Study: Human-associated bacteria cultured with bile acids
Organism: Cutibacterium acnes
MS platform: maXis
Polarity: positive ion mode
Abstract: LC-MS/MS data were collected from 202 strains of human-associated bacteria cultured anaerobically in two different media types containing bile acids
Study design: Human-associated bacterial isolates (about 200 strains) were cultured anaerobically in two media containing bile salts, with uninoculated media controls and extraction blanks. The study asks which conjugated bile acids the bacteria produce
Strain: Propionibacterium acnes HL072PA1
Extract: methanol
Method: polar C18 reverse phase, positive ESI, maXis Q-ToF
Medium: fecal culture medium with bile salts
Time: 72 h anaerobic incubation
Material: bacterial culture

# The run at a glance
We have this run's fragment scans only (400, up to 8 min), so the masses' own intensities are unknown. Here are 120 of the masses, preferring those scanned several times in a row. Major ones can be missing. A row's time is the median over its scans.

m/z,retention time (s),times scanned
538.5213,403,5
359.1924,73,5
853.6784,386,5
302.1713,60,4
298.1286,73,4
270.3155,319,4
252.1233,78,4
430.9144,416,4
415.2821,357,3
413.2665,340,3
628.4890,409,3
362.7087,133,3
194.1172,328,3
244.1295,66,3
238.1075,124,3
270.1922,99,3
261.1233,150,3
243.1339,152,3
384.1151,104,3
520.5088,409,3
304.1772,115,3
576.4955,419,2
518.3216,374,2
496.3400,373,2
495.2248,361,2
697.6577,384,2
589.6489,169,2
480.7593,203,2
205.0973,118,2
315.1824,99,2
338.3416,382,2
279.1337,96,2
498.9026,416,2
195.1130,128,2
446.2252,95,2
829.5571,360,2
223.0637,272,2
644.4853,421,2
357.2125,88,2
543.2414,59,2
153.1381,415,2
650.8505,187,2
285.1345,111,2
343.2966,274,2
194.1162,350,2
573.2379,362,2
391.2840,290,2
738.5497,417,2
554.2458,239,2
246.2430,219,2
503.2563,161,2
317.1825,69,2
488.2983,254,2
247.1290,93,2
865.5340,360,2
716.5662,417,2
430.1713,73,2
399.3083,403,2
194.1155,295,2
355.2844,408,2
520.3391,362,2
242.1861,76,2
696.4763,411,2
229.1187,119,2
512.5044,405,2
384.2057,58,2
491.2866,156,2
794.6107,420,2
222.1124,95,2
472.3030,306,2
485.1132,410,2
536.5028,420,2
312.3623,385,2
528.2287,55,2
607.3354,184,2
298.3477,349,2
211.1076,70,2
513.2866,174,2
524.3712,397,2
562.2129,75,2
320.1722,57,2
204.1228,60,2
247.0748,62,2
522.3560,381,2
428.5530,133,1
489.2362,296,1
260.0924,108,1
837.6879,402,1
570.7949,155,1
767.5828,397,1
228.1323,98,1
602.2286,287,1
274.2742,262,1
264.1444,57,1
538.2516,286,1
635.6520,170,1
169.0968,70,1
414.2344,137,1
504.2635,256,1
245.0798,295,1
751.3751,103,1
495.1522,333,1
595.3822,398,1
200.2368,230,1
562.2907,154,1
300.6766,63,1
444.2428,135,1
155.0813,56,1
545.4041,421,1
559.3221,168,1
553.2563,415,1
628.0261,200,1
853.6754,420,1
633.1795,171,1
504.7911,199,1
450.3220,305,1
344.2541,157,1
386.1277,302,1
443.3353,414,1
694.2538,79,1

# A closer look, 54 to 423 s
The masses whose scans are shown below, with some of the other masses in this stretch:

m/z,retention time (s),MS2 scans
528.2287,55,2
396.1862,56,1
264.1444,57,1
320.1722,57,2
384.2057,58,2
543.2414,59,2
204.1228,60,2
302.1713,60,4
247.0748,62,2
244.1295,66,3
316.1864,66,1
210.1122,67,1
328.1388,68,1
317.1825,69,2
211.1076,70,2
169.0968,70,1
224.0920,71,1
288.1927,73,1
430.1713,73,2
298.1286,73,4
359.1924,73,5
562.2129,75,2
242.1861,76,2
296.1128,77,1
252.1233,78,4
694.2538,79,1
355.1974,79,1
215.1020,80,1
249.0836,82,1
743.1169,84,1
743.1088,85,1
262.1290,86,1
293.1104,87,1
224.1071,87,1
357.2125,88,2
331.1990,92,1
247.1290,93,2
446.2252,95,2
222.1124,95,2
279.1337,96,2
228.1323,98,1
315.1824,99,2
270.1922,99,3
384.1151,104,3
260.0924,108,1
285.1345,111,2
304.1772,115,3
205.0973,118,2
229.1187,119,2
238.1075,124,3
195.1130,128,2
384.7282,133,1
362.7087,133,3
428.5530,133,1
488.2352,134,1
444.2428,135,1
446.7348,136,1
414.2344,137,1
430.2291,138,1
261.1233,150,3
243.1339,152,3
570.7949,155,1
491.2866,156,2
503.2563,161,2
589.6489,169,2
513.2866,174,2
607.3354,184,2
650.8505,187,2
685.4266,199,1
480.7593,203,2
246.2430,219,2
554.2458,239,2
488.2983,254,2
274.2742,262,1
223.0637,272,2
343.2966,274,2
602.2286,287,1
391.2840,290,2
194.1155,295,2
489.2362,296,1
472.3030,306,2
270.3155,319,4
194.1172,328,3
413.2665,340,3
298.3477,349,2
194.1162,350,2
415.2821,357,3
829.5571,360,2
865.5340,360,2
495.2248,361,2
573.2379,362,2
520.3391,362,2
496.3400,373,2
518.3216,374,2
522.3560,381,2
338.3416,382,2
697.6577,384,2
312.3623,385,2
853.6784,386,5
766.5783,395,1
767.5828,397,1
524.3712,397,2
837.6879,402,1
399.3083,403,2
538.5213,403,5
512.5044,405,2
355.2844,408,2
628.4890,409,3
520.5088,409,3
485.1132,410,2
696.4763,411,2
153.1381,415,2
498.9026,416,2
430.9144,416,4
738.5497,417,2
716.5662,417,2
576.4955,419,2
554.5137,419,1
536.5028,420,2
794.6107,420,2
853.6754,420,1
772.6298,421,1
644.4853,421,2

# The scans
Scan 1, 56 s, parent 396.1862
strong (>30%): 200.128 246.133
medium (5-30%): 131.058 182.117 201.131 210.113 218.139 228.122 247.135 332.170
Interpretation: Likely formula C16H29NO10 ([M+H]+, ion C16H30NO10+). Confidence 0.81.
Peak assignments:
- 182.117 = C10H16NO2+
- 200.128 = C10H18NO3+
- 210.113 = C11H16NO3+
- 218.139 = C10H20NO4+
- 228.122 = C11H18NO4+
- 246.133 = C11H20NO5+
- 332.170 = C15H26NO7+ (CH2O2 + H2O lost)

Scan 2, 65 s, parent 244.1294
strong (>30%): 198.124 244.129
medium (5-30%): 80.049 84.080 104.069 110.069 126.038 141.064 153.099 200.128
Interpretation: Ion formula probably C10H18N3O4+.

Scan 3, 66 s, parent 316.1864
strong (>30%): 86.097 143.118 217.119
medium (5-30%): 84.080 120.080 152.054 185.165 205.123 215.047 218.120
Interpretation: Ion formula probably C14H26N3O5+. This scan alone may not settle the call. Confidence 0.76.
Ranked candidates for C14H25N3O5 [M+H]+:
- 0.05 Leu-Ser-Pro, CC(C)CC(N)C(=O)NC(CO)C(=O)N1CCCC1C(=O)O
- 0.04 Ser-Leu-Pro, CC(C)CC(NC(=O)C(N)CO)C(=O)N1CCCC1C(=O)O
- 0.03 Ser-Ile-Pro, CCC(C)C(NC(=O)C(N)CO)C(=O)N1CCCC1C(=O)O
- 0.88 not listed
Peak assignments:
- 84.080 = C5H10N+
- 86.097 = C5H12N+
- 120.080 = C8H10N+
- 143.118 = C7H15N2O+
- 152.054 = C4H10NO5+
- 185.165 = C10H21N2O+
- 205.123 = C13H17O2+
- 217.119 = C9H17N2O4+ (C5H9NO lost)

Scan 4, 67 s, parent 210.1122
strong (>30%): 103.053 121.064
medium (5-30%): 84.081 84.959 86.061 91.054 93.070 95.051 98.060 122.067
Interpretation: Likely formula C11H15NO3 ([M+H]+, ion C11H16NO3+). Confidence 0.87.
Peak assignments:
- 84.081 = C5H10N+
- 86.061 = C4H8NO+
- 91.054 = C7H7+
- 93.070 = C7H9+
- 98.060 = C5H8NO+
- 103.053 = C8H7+
- 121.064 = C8H9O+ (C3H7NO2 lost)

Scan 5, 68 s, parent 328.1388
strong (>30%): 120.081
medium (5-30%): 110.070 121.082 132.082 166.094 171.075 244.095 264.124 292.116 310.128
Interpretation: Ion formula probably C15H22NO7+. Confidence 0.71.
Peak assignments:
- 120.081 = C8H10N+
- 244.095 = C11H16O6+•
- 264.124 = C14H18NO4+ (CH2O2 + H2O lost)
- 292.116 = C15H18NO5+ (2 H2O lost)
- 310.128 = C15H20NO6+ (H2O lost)

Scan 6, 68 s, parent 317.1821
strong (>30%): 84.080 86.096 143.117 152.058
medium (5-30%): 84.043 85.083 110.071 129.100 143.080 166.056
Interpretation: Likely formula C13H24N4O5 ([M+H]+, ion C13H25N4O5+). This scan alone may not settle the call. Confidence 0.93.
Ranked candidates for C13H24N4O5 [M+H]+:
- 0.15 Gly-Leu-Gln, CC(C)CC(NC(=O)CN)C(=O)NC(CCC(N)=O)C(=O)O
- 0.11 Gly-Ile-Gln, CCC(C)C(NC(=O)CN)C(=O)NC(CCC(N)=O)C(=O)O
- 0.74 not listed
Peak assignments:
- 84.080 = C5H10N+
- 86.096 = C5H12N+
- 110.071 = C5H8N3+
- 143.117 = C7H15N2O+
- 152.058 = C7H8N2O2+•

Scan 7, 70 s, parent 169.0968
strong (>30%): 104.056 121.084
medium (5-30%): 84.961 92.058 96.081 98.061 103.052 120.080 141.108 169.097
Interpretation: Ion formula probably C8H13N2O2+. This scan alone may not settle the call. Much of the strong signal is not assigned to this ion.

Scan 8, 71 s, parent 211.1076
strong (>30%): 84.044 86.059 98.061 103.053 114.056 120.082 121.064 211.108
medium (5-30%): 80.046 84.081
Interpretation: Ion formula C10H15N2O3+; adduct and structure open. This scan alone may not settle the call.

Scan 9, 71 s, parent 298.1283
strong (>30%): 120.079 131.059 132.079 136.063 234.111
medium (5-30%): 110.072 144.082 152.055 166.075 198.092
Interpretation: Ion formula probably C14H20NO6+.

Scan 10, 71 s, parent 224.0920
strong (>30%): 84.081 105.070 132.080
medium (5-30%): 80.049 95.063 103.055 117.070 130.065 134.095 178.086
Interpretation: Likely formula C11H13NO4 ([M+H]+, ion C11H14NO4+). Confidence 0.77.
Peak assignments:
- 80.049 = C5H6N+
- 84.081 = C5H10N+
- 105.070 = C8H9+
- 117.070 = C9H9+
- 130.065 = C9H8N+ (C2H6O4 lost)
- 132.080 = C9H10N+ (C2H4O4 lost)
- 178.086 = C10H12NO2+ (CH2O2 lost)

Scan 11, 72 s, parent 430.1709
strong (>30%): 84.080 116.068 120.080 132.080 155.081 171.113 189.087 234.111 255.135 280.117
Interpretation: Ion formula C19H28NO10+; adduct and structure open. This scan alone may not settle the call.

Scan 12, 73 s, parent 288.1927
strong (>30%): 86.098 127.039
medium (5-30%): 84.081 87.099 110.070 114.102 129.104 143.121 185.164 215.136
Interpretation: Likely formula C13H25N3O4 ([M+H]+, ion C13H26N3O4+). This scan alone may not settle the call. Confidence 0.77.
Ranked candidates for C13H25N3O4 [M+H]+:
- 0.12 Leu-Gly-Val, CC(C)CC(N)C(=O)NCC(=O)NC(C(=O)O)C(C)C
- 0.04 Gly-Ile-Val, CCC(C)C(NC(=O)CN)C(=O)NC(C(=O)O)C(C)C
- 0.03 Ile-Gly-Val, CCC(C)C(N)C(=O)NCC(=O)NC(C(=O)O)C(C)C
- 0.81 not listed
Peak assignments:
- 84.081 = C5H10N+
- 114.102 = C5H12N3+
- 127.039 = C6H7O3+
- 185.164 = C10H21N2O+

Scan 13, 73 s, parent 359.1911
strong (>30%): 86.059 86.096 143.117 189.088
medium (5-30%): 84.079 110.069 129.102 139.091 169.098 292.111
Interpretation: Likely formula C15H26N4O6 ([M+H]+, ion C15H27N4O6+). This scan alone may not settle the call. Confidence 0.93.
Ranked candidates for C15H26N4O6 [M+H]+:
- 0.09 CC(C)CC(NC(=O)CN)C(=O)N1CC(O)CC1C(=O)NCC(=O)O (in silico)
- 0.04 CCC(C)C(NC(=O)CN)C(=O)N1CC(O)CC1C(=O)NCC(=O)O (in silico)
- 0.87 not listed
Peak assignments:
- 86.096 = C5H12N+
- 129.102 = C6H13N2O+
- 143.117 = C7H15N2O+
- 169.098 = C8H13N2O2+
- 189.088 = C7H13N2O4+

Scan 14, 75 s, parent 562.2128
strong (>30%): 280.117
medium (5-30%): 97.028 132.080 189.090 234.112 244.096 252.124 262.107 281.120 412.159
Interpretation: Ion formula probably C24H36NO14+. This scan alone may not settle the call. Confidence 0.71.
Peak assignments:
- 97.028 = C5H5O2+
- 132.080 = C9H10N+
- 234.112 = C13H16NO3+
- 244.096 = C14H14NO3+
- 252.124 = C13H18NO4+
- 262.107 = C14H16NO4+
- 280.117 = C14H18NO5+
- 412.159 = C19H26NO9+

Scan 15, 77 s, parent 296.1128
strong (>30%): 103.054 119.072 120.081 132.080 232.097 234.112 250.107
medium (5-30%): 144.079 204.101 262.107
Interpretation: Tentatively 2-[[(1R)-1-carboxy-2-phenylethyl]amino]pentanedioic acid, O=C(O)CCC(NC(Cc1ccccc1)C(=O)O)C(=O)O or a related isomer (C14H17NO6, [M+H]+). Confidence 0.50.
Ranked candidates for C14H17NO6 [M+H]+:
- 0.20 2-[[(1R)-1-carboxy-2-phenylethyl]amino]pentanedioic acid, O=C(O)CCC(NC(Cc1ccccc1)C(=O)O)C(=O)O
- 0.80 not listed
Peak assignments:
- 103.054 = C8H7+
- 119.072 = C8H9N+•
- 120.081 = C8H10N+
- 132.080 = C9H10N+
- 204.101 = C12H14NO2+ (C2H4O4 lost)
- 232.097 = C13H14NO3+ (CH2O2 + H2O lost)
- 234.112 = C13H16NO3+ (CH2O3 lost)
- 250.107 = C13H16NO4+ (CH2O2 lost)

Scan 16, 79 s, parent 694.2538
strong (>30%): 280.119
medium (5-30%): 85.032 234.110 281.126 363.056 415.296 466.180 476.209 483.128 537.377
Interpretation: Ion formula probably C29H44NO18+. This scan alone may not settle the call. Confidence 0.71.
Peak assignments:
- 280.119 = C14H18NO5+
- 281.126 = C14H19NO5+•
- 363.056 = C13H15O12+
- 466.180 = C23H30O10+•

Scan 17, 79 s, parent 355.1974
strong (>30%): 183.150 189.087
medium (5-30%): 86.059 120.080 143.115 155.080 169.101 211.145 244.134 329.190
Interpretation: Low-mass fragments fit 169.101 C13H13+, 120.080 C8H10N+. Often a marker: 120.080 (phenylalanine immonium); isomers are possible.

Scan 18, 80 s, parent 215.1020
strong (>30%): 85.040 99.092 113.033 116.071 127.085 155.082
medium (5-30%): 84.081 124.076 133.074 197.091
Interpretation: Ion formula probably C9H15N2O4+. Confidence 0.52.
Peak assignments:
- 84.081 = C5H10N+
- 85.040 = C3H5N2O+
- 99.092 = C5H11N2+
- 116.071 = C5H10NO2+ (C4H5NO2 lost)
- 124.076 = C7H10NO+ (C2H5NO3 lost)
- 127.085 = C6H11N2O+ (C3H4O3 lost)
- 155.082 = C7H11N2O2+ (C2H4O2 lost)
- 197.091 = C9H13N2O3+ (H2O lost)

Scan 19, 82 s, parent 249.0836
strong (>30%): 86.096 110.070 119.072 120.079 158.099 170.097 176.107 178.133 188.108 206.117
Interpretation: Ion formula probably C10H14N2NaO4+. This scan alone may not settle the call. Much of the strong signal is not assigned to this ion.

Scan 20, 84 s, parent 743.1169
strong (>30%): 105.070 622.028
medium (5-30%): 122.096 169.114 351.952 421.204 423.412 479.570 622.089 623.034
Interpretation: Low-mass fragments fit 122.096 C8H12N+, 105.070 C8H9+.

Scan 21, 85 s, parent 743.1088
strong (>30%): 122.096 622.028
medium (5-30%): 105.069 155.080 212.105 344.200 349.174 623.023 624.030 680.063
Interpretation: Low-mass fragments fit 122.096 C8H12N+, 105.069 C8H9+.

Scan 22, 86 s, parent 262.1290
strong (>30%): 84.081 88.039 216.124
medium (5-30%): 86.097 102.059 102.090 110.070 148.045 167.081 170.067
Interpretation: Ion formula probably C11H20NO6+.

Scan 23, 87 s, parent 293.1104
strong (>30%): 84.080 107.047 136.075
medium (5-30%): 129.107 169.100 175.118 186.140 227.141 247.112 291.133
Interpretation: Low-mass fragments fit 84.080 C5H10N+. Often a marker: 84.080 (lysine or pipecolate immonium); isomers are possible.

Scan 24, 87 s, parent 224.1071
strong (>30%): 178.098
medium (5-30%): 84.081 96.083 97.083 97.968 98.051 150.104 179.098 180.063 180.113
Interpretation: Ion formula probably C15H14NO+. Much of the strong signal is not assigned to this ion.

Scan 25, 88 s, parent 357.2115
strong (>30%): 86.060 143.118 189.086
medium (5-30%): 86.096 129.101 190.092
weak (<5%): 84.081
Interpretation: Ion formula probably C16H29N4O5+. This scan alone may not settle the call. Confidence 0.72.
Ranked candidates for C16H28N4O5 [M+H]+:
- 0.24 Ile-Pro-Gln, CCC(C)C(N)C(=O)N1CCCC1C(=O)NC(CCC(N)=O)C(=O)O
- 0.13 Leu-Pro-Gln, CC(C)CC(N)C(=O)N1CCCC1C(=O)NC(CCC(N)=O)C(=O)O
- 0.63 not listed
Peak assignments:
- 84.081 = C5H10N+
- 86.060 = C4H8NO+
- 86.096 = C5H12N+
- 129.101 = C6H13N2O+
- 143.118 = C7H15N2O+
- 189.086 = C7H13N2O4+

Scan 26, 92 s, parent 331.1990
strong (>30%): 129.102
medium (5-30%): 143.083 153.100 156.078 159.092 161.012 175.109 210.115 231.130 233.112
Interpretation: Ion formula probably C14H27N4O5+. This scan alone may not settle the call. Confidence 0.56.
Peak assignments:
- 129.102 = C6H13N2O+
- 159.092 = C10H11N2+
- 175.109 = C10H13N3+•
- 233.112 = C9H17N2O5+ (C5H10N2 lost)

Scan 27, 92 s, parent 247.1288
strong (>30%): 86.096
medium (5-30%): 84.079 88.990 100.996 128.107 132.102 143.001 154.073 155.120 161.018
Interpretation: Likely formula C10H18N2O5 ([M+H]+, ion C10H19N2O5+). Confidence 0.77.
Peak assignments:
- 86.096 = C5H12N+
- 128.107 = C7H14NO+
- 132.102 = C6H14NO2+

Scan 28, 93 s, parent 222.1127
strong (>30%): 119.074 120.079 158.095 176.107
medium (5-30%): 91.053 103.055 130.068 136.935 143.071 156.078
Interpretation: Likely formula C12H15NO3 ([M+H]+, ion C12H16NO3+). Confidence 0.82.
Peak assignments:
- 119.074 = C8H9N+•
- 158.095 = C11H12N+ (CH2O2 + H2O lost)
- 176.107 = C11H14NO+ (CH2O2 lost)

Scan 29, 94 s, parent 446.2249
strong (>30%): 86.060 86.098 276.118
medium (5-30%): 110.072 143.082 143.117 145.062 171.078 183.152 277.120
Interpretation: Likely formula C18H31N5O8 ([M+H]+, ion C18H32N5O8+). This scan alone may not settle the call. Confidence 0.92.
Ranked candidates for C18H31N5O8 [M+H]+:
- 0.07 CC(C)CC(NC(=O)CN)C(=O)N1CC(O)CC1C(=O)NCC(=O)NC(CO)C(=O)O (in silico)
- 0.03 CCC(C)C(NC(=O)CN)C(=O)N1CC(O)CC1C(=O)NCC(=O)NC(CO)C(=O)O (in silico)
- 0.90 not listed
Peak assignments:
- 86.060 = C4H8NO+
- 110.072 = C5H8N3+
- 143.117 = C7H15N2O+
- 171.078 = C10H9N3+•
- 276.118 = C10H18N3O6+

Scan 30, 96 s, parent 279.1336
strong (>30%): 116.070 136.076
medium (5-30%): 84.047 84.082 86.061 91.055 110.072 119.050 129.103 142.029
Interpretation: Likely formula C14H18N2O4 ([M+H]+, ion C14H19N2O4+). Confidence 0.80.
Peak assignments:
- 84.082 = C5H10N+
- 91.055 = C7H7+
- 116.070 = C5H10NO2+
- 119.050 = C8H7O+
- 129.103 = C6H13N2O+
- 136.076 = C8H10NO+

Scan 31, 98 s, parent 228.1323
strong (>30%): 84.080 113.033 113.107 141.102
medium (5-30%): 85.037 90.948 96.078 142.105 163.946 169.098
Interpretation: Low-mass fragments fit 113.107 C6H13N2+, 84.080 C5H10N+. Often a marker: 84.080 (lysine or pipecolate immonium); isomers are possible.

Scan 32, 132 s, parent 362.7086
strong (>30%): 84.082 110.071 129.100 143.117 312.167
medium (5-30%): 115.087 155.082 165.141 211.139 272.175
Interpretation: Low-mass fragments fit 115.087 C5H11N2O+, 84.082 C5H10N+. Often a marker: 84.082 (lysine or pipecolate immonium); isomers are possible.

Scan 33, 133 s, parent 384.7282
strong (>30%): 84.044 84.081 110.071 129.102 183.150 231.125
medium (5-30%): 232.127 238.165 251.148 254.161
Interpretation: Low-mass fragments fit 110.071 C5H8N3+, 84.081 C5H10N+, 84.044 C4H6NO+. Often a marker: 110.071 (histidine immonium), 84.081 (lysine or pipecolate immonium), 84.044 (glutamate or glutamine fragment); isomers are possible.

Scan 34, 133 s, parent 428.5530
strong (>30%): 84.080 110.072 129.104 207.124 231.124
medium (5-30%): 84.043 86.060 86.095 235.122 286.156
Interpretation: Low-mass fragments fit 86.060 C4H8NO+.

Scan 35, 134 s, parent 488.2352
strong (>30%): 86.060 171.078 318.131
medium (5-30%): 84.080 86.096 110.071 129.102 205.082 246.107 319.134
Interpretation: Likely formula C20H33N5O9 ([M+H]+, ion C20H34N5O9+). Confidence 0.73.
Ranked candidates for C20H33N5O9 [M+H]+:
- 0.25 CC(C)CC(NC(=O)CN)C(=O)N1CC(O)CC1C(=O)NCC(=O)NC(CCC(=O)O)C(=O)O
- 0.03 CCC(C)C(NC(=O)CN)C(=O)N1CC(O)CC1C(=O)NCC(=O)NC(CCC(=O)O)C(=O)O (in silico)
- 0.72 not listed
Peak assignments:
- 84.080 = C5H10N+
- 86.060 = C4H8NO+
- 86.096 = C5H12N+
- 110.071 = C5H8N3+
- 129.102 = C6H13N2O+
- 205.082 = C7H13N2O5+

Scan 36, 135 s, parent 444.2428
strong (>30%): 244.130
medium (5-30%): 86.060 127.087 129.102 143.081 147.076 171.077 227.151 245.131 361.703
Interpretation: Likely formula C19H33N5O7 ([M+H]+, ion C19H34N5O7+). This scan alone may not settle the call. Confidence 0.87.
Peak assignments:
- 86.060 = C4H8NO+
- 127.087 = C6H11N2O+
- 129.102 = C6H13N2O+
- 143.081 = C6H11N2O2+
- 147.076 = C5H11N2O3+
- 171.077 = C7H11N2O3+
- 227.151 = C10H19N4O2+
- 244.130 = C10H18N3O4+

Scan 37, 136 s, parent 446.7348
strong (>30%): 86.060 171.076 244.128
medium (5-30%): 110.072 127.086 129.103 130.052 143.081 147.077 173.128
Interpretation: Low-mass fragments fit 171.076 C7H11N2O3+, 143.081 C6H11N2O2+, 129.103 C6H13N2O+, 86.060 C4H8NO+.

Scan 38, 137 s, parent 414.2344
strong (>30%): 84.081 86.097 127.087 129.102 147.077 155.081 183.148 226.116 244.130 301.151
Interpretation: Likely formula C18H31N5O6 ([M+H]+, ion C18H32N5O6+). Confidence 0.88. Class: Polypeptides. This scan alone may not settle the call.
Peak assignments:
- 84.081 = C5H10N+
- 86.097 = C5H12N+
- 127.087 = C6H11N2O+
- 129.102 = C6H13N2O+
- 147.077 = C5H11N2O3+
- 155.081 = C7H11N2O2+
- 301.151 = C12H21N4O5+

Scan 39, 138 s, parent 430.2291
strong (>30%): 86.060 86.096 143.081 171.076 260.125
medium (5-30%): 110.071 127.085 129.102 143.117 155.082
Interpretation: Ion formula probably C18H32N5O7+. Confidence 0.58.
Peak assignments:
- 86.060 = C4H8NO+
- 86.096 = C5H12N+
- 110.071 = C5H8N3+
- 129.102 = C6H13N2O+
- 143.081 = C6H11N2O2+
- 143.117 = C7H15N2O+
- 155.082 = C7H11N2O2+
- 171.076 = C7H11N2O3+
- 260.125 = C10H18N3O5+

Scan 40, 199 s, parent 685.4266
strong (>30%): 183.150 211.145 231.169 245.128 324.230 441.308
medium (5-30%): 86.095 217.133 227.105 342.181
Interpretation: Likely formula C36H56N6O7 ([M+H]+, ion C36H57N6O7+). Confidence 0.92.
Peak assignments:
- 86.095 = C5H12N+
- 183.150 = C10H19N2O+
- 211.145 = C11H19N2O2+
- 217.133 = C13H17N2O+
- 227.105 = C15H15O2+
- 245.128 = C14H17N2O2+
- 342.181 = C19H24N3O3+

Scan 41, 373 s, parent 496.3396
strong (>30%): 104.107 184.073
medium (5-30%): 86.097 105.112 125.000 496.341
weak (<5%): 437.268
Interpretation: Level 3: C24H50NO7P | [M+H]+ | LPC 16:0 or isomer.
Peak assignments:
- 86.097 = C5H12N+
- 104.107 = C5H14NO+
- 125.000 = C2H6O4P+
- 184.073 = C5H15NO4P+
- 496.341 = C24H51NO7P+ (precursor)

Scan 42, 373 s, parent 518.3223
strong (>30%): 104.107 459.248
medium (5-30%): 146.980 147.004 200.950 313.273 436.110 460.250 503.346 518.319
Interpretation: Elutes with scan 41, and together they fit one molecule, C24H50NO7P, as [M+H]+ there and [M+Na]+ here. Probably LPC 16:0, C24H50NO7P, as [M+Na]+. Confidence 0.89.
Peak assignments:
- 104.107 = C5H14NO+
- 313.273 = C19H37O3+
- 459.248 = C21H41NaO7P+ (C3H9N lost)
- 518.319 = C24H50NNaO7P+ (precursor)

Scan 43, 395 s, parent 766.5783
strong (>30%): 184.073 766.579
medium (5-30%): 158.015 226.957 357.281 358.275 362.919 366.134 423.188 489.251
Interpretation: Level 3: PC O-36:5 | C44H80NO7P | [M+H]+.
Peak assignments:
- 184.073 = C5H15NO4P+
- 358.275 = C23H36NO2+
- 766.579 = C44H81NO7P+ (precursor)

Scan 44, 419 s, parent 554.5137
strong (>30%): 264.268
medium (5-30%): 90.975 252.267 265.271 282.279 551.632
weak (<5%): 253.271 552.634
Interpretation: Likely formula C34H67NO4 ([M+H]+, ion C34H68NO4+). Confidence 0.96.
Peak assignments:
- 252.267 = C17H34N+
- 264.268 = C18H34N+
- 282.279 = C18H36NO+

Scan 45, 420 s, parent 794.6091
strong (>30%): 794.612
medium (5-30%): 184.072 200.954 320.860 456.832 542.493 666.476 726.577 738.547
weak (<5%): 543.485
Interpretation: [M+H]+ of PC O-38:5, C46H84NO7P (rule-based lipid annotation).
Peak assignments:
- 184.072 = C5H15NO4P+
- 542.493 = C36H64NO2+
- 726.577 = C42H81NO6P+ (C4H4O lost)
- 794.612 = C46H85NO7P+ (precursor)

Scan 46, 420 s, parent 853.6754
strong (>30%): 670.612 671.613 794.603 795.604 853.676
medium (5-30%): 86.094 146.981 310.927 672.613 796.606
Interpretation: [M+Na]+ of SM 42:1;O3, C47H95N2O7P. Confidence 0.92.
Peak assignments:
- 794.603 = C44H86NNaO7P+ (C3H9N lost)
- 853.676 = C47H95N2NaO7P+ (precursor)

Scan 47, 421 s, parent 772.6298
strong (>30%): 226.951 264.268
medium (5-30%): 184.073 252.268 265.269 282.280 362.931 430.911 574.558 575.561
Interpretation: Likely formula C44H85NO9 ([M+H]+, ion C44H86NO9+). Confidence 0.94. Class: Fatty Acyls.
Peak assignments:
- 252.268 = C17H34N+
- 264.268 = C18H34N+
- 282.280 = C18H36NO+
- 574.558 = C38H72NO2+

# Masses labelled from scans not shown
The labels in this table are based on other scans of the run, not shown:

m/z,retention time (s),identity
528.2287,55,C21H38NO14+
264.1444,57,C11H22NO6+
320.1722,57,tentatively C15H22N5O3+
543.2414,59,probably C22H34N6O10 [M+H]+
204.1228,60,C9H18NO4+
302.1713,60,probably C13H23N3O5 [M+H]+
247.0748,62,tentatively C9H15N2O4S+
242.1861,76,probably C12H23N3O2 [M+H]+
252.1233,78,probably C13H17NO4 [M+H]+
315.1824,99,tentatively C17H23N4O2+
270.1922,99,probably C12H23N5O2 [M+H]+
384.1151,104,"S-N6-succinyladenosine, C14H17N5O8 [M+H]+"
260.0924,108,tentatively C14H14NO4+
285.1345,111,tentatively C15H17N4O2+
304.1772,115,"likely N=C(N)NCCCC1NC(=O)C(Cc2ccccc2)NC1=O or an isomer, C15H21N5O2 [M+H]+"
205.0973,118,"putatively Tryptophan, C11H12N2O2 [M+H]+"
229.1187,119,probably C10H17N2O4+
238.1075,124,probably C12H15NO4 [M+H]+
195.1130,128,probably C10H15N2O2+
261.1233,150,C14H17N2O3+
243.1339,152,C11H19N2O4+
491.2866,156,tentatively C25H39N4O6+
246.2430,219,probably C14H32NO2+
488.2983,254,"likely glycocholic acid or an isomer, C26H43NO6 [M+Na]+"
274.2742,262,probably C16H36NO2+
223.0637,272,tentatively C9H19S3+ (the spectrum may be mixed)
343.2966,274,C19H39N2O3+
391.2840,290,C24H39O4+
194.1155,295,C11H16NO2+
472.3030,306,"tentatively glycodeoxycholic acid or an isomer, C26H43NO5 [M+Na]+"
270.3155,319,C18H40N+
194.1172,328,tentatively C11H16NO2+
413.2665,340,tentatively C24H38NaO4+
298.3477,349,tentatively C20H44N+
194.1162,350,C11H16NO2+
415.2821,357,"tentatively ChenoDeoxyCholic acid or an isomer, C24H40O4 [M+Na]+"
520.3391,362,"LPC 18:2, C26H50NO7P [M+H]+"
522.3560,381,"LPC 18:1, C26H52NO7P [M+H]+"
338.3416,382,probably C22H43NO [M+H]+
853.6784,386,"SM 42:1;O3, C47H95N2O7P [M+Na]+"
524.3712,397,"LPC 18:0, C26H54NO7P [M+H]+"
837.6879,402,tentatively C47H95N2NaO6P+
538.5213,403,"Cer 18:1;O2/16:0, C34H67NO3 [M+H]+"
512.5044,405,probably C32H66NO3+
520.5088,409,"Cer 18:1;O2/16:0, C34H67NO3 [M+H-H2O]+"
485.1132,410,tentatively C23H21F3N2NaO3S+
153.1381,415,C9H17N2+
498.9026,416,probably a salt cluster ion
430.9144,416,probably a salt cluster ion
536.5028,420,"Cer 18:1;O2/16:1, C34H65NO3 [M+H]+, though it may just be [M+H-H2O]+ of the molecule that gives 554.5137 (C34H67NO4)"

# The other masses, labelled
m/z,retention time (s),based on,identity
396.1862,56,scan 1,probably C16H29NO10 [M+H]+
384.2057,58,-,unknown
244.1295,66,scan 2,tentatively C10H18N3O4+
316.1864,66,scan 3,tentatively C14H26N3O5+
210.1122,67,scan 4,probably C11H15NO3 [M+H]+
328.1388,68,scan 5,tentatively C15H22NO7+
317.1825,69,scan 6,probably C13H24N4O5 [M+H]+
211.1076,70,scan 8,probably C10H15N2O3+
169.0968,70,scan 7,tentatively C8H13N2O2+ (the spectrum may be mixed)
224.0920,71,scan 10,probably C11H13NO4 [M+H]+
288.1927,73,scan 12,probably C13H25N3O4 [M+H]+
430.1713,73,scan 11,probably C19H28NO10+
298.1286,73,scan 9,tentatively C14H20NO6+
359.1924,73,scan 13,probably C15H26N4O6 [M+H]+
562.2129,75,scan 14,tentatively C24H36NO14+
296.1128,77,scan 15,"tentatively 2-[[(1R)-1-carboxy-2-phenylethyl]amino]pentanedioic acid or an isomer, C14H17NO6 [M+H]+"
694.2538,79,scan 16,tentatively C29H44NO18+
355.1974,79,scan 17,unknown
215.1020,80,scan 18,tentatively C9H15N2O4+
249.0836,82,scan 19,tentatively C10H14N2NaO4+ (the spectrum may be mixed)
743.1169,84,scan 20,unknown
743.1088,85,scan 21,unknown
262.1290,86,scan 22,tentatively C11H20NO6+
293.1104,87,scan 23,unknown
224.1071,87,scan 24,tentatively C15H14NO+ (the spectrum may be mixed)
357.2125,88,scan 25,tentatively C16H29N4O5+
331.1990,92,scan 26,tentatively C14H27N4O5+
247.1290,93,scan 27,probably C10H18N2O5 [M+H]+
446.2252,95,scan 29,probably C18H31N5O8 [M+H]+
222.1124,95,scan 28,probably C12H15NO3 [M+H]+
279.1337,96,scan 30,probably C14H18N2O4 [M+H]+
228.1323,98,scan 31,unknown
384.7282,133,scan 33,unknown
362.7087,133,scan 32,unknown
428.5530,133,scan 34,unknown
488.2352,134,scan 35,probably C20H33N5O9 [M+H]+
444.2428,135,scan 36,probably C19H33N5O7 [M+H]+
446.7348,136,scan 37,unknown
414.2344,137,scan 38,probably C18H31N5O6 [M+H]+
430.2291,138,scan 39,tentatively C18H32N5O7+
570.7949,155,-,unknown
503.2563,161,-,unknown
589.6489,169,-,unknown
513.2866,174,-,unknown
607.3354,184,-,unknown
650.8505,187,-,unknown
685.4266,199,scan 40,probably C36H56N6O7 [M+H]+
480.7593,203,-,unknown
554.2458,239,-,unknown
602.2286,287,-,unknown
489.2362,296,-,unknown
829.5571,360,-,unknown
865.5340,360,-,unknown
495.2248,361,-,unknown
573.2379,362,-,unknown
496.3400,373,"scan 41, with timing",probably [M+H]+ of the molecule that gives 518.3216 (likely LPC 16:0)
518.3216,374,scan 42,"likely LPC 16:0, C24H50NO7P [M+Na]+"
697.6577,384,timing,probably [2M+Na]+ of the molecule that gives 338.3416 (C22H43NO)
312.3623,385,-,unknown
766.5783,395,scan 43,"PC O-36:5, C44H80NO7P [M+H]+"
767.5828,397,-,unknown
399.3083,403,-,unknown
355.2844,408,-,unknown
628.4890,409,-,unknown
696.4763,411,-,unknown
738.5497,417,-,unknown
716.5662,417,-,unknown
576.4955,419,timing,probably [M+Na]+ of the molecule that gives 554.5137 (C34H67NO4)
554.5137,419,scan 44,probably C34H67NO4 [M+H]+
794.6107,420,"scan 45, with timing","PC O-38:5, C46H84NO7P [M+H]+, though it may just be [M+Na]+ of the molecule that gives 772.6298 (C44H85NO9)"
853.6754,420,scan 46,"SM 42:1;O3, C47H95N2O7P [M+Na]+"
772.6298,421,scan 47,probably C44H85NO9 [M+H]+
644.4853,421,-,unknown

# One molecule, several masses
- At 374 s, 2 masses probably come from one molecule, likely LPC 16:0 (C24H50NO7P): 518.3216 [M+Na]+ and 496.3400 [M+H]+.
- At 382 s, 2 masses probably come from one molecule, C22H43NO: 338.3416 [M+H]+ and 697.6577 [2M+Na]+.
- At 419 s, 2 masses probably come from one molecule, C34H67NO4: 554.5137 [M+H]+ and 576.4955 [M+Na]+.